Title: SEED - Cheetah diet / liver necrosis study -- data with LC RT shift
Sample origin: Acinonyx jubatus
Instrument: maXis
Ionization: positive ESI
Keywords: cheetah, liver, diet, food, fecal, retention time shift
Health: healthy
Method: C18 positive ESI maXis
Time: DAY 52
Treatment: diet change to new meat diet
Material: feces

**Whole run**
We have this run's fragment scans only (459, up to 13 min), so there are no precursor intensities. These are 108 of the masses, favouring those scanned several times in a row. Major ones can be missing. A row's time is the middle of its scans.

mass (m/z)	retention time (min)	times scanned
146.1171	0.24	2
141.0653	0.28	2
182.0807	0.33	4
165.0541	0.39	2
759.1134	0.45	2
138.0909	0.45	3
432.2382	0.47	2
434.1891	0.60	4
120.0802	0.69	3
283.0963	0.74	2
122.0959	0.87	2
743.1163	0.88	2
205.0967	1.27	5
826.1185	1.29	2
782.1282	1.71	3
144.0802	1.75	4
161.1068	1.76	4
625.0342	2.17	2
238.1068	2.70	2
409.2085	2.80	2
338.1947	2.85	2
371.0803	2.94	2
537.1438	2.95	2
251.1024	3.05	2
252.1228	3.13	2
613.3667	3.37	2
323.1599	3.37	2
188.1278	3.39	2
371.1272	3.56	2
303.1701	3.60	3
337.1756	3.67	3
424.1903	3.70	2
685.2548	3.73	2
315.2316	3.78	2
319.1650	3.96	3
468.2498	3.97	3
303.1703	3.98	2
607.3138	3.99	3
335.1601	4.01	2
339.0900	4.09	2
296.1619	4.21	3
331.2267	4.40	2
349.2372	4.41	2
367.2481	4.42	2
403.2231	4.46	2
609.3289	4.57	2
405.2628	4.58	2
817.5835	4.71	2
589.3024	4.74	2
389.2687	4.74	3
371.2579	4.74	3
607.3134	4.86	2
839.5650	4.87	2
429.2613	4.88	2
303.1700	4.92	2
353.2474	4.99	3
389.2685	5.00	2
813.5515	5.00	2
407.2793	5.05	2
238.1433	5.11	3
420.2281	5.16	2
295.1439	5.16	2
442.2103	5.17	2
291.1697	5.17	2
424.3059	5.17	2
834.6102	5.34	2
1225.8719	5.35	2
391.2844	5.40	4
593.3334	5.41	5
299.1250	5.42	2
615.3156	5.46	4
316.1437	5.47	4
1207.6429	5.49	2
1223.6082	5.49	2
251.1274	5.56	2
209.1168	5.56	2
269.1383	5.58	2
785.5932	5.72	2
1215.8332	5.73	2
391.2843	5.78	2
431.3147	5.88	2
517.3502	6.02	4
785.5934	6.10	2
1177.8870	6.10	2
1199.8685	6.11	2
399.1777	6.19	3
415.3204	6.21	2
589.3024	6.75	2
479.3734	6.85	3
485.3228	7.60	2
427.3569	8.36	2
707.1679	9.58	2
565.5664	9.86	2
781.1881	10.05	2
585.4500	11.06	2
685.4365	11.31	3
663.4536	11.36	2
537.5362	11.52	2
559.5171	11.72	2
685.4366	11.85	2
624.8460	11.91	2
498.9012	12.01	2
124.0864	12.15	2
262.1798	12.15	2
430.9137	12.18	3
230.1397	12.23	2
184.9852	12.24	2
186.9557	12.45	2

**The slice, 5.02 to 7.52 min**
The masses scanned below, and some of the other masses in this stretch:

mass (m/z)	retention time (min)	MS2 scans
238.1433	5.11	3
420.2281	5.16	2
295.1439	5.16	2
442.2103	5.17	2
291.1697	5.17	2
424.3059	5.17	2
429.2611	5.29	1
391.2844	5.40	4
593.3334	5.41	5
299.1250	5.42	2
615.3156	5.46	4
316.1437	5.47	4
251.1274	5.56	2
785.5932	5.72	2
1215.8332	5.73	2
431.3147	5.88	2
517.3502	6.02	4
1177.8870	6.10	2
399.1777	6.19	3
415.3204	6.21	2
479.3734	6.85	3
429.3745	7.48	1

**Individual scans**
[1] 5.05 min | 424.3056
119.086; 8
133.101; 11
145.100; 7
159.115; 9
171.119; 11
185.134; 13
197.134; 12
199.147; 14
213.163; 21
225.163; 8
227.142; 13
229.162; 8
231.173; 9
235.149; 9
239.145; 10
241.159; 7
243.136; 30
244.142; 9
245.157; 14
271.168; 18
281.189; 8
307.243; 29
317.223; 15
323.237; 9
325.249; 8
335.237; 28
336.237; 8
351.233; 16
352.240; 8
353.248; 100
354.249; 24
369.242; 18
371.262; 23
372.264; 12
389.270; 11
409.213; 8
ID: Composition C24H42NO5+; not identified further. This scan alone may not settle the call.

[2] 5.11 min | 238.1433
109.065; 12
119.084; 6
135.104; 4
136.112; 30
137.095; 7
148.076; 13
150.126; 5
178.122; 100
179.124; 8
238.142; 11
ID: Ion C13H20NO3+, likely [M+H]+ of C13H19NO3; structure open. Estimated probability 0.86.
Annotated peaks: 109.065 C7H9O+; 136.112 C9H14N+; 148.076 C9H10NO+; 150.126 C10H16N+; 178.122 C11H16NO+; 238.142 precursor

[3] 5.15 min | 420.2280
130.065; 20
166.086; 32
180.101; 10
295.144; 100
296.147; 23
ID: Tentative composition C25H30N3O3+. Estimated probability 0.61.
Annotated peaks: 130.065 C9H8N+; 166.086 C9H12NO2+; 180.101 C10H14NO2+; 295.144 C18H19N2O2+

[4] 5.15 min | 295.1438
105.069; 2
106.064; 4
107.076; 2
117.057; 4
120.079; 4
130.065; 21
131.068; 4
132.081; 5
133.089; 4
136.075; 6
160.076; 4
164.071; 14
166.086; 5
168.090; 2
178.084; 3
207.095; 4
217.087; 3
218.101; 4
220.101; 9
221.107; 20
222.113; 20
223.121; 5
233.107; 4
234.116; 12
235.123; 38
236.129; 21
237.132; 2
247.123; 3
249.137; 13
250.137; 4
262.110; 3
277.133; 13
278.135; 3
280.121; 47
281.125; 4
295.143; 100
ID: Composition C18H19N2O2+; not identified further. Estimated probability 0.99.
Annotated peaks: 105.069 C8H9+; 106.064 C7H8N+; 130.065 C9H8N+; 132.081 C9H10N+; 136.075 C8H10NO+; 160.076 C10H10NO+; 164.071 C9H10NO2+; 166.086 C9H12NO2+; 221.107 C15H13N2+; 222.113 C15H14N2+•; 223.121 C15H15N2+; 233.107 C16H13N2+; 234.116 C16H14N2+•; 235.123 C16H15N2+; 236.129 C16H16N2+•; 247.123 C17H15N2+; 249.137 C17H17N2+; 277.133 C18H17N2O+; 295.143 precursor

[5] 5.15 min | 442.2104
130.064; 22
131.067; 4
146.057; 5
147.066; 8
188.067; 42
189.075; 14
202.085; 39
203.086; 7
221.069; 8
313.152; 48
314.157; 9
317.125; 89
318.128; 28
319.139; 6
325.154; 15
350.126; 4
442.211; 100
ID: Ion C25H29N3NaO3+, likely [M+Na]+ of C25H29N3O3; structure open. Estimated probability 0.78.
Annotated peaks: 130.064 C9H8N+; 146.057 C7H9NNaO+; 188.067 C9H11NNaO2+; 189.075 C9H12NNaO2+•; 202.085 C12H12NO2+; 221.069 C14H9N2O+; 313.152 C16H22N2NaO3+; 317.125 C18H18N2NaO2+; 442.211 precursor

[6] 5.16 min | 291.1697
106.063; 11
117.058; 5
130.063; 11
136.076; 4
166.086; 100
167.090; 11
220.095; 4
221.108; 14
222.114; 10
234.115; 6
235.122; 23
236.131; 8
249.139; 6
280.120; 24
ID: Tentative composition C16H23N2O3+. May be an in-source fragment. Estimated probability 0.51.
Annotated peaks: 166.086 C9H12NO2+; 222.114 C15H14N2+•

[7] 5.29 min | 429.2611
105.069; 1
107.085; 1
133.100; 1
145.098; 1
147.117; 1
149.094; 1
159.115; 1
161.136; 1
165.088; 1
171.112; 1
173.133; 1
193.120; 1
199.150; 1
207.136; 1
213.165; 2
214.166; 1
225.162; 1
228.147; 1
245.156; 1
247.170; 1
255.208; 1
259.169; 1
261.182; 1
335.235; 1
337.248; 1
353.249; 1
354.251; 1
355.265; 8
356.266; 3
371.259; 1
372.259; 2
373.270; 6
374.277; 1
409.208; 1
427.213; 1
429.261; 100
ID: Composition C24H38NaO5+; not identified further. This scan alone may not settle the call. Estimated probability 0.96.
Annotated peaks: 105.069 C8H9+; 107.085 C8H11+; 133.100 C10H13+; 147.117 C11H15+; 149.094 C8H14NaO+; 159.115 C12H15+; 165.088 C8H14NaO2+; 173.133 C13H17+; 193.120 C10H18NaO2+; 207.136 C11H20NaO2+; 225.162 C17H21+; 259.169 C17H23O2+; 261.182 C15H26NaO2+; 337.248 C22H34NaO+; 354.251 C22H35NaO2+•; 373.270 C22H38NaO3+; 429.261 precursor

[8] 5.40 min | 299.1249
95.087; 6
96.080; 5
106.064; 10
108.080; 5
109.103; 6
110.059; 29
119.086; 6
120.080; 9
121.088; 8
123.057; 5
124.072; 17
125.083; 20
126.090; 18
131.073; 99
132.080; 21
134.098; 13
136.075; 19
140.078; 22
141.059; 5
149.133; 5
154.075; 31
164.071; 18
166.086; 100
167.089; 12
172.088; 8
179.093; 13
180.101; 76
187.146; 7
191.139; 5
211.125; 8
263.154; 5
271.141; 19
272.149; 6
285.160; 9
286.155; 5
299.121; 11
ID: Fragments with one fitting formula: 132.080 C9H10N+, 120.080 C8H10N+, 119.086 C9H11+, 106.064 C7H8N+, 96.080 C6H10N+. Formula: undetermined. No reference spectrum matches.

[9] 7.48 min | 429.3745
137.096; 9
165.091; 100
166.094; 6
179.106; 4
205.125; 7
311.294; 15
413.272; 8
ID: Ion C29H49O2+, likely [M+H]+ of C29H48O2; structure open. This scan alone may not settle the call. Estimated probability 0.71.
Annotated peaks: 137.096 C9H13O+; 165.091 C10H13O2+; 179.106 C11H15O2+; 311.294 C20H39O2+
Chance of each structure for C29H48O2 [M+H]+: Cc1c(C)c2c(c(C)c1O)CCC(C)(C=CCC(C)CCCC(C)CCCC(C)C)O2: 15%; Cc1c(C)c2c(c(C)c1O)CCC(C)(CCCC(C)CCCC(C)CCC1CC1C)O2: 4%; C=C(C)C(CCC(C)CCCC(C)C)CCC1(C)CCc2c(C)c(O)c(C)c(C)c2O1: 4%; CCCCCCCCCCCCCC=CCC1(C)CCc2c(C)c(O)c(C)c(C)c2O1: 3%; something else: 74%

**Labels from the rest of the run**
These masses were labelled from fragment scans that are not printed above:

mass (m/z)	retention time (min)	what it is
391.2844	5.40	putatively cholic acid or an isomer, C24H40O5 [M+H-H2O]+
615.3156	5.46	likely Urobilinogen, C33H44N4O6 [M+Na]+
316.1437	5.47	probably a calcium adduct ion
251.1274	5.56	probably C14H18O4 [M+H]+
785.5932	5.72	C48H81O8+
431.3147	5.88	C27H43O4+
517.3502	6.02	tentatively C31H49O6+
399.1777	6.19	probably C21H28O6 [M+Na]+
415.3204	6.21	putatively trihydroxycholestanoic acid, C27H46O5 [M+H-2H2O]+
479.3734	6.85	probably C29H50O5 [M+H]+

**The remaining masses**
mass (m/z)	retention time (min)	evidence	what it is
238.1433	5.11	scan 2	probably C13H19NO3 [M+H]+
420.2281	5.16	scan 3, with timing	probably [M+H]+ of the molecule that gives 442.2103 (C25H29N3O3)
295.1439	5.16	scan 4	C18H19N2O2+
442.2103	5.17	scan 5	probably C25H29N3O3 [M+Na]+
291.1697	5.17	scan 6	tentatively C16H23N2O3+
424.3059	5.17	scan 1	probably C24H42NO5+
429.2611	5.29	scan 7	probably C24H38NaO5+
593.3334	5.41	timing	probably [M+H]+ of the molecule that gives 615.3156 (likely Urobilinogen)
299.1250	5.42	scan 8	unknown
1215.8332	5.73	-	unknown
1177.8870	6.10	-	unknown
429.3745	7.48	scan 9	probably C29H48O2 [M+H]+

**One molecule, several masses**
- At 5.17 min, 2 masses probably come from one molecule, C25H29N3O3: 442.2103 [M+Na]+ and 420.2281 [M+H]+.
- At 5.46 min, 2 masses probably come from one molecule, likely Urobilinogen (C33H44N4O6): 615.3156 [M+Na]+ and 593.3334 [M+H]+.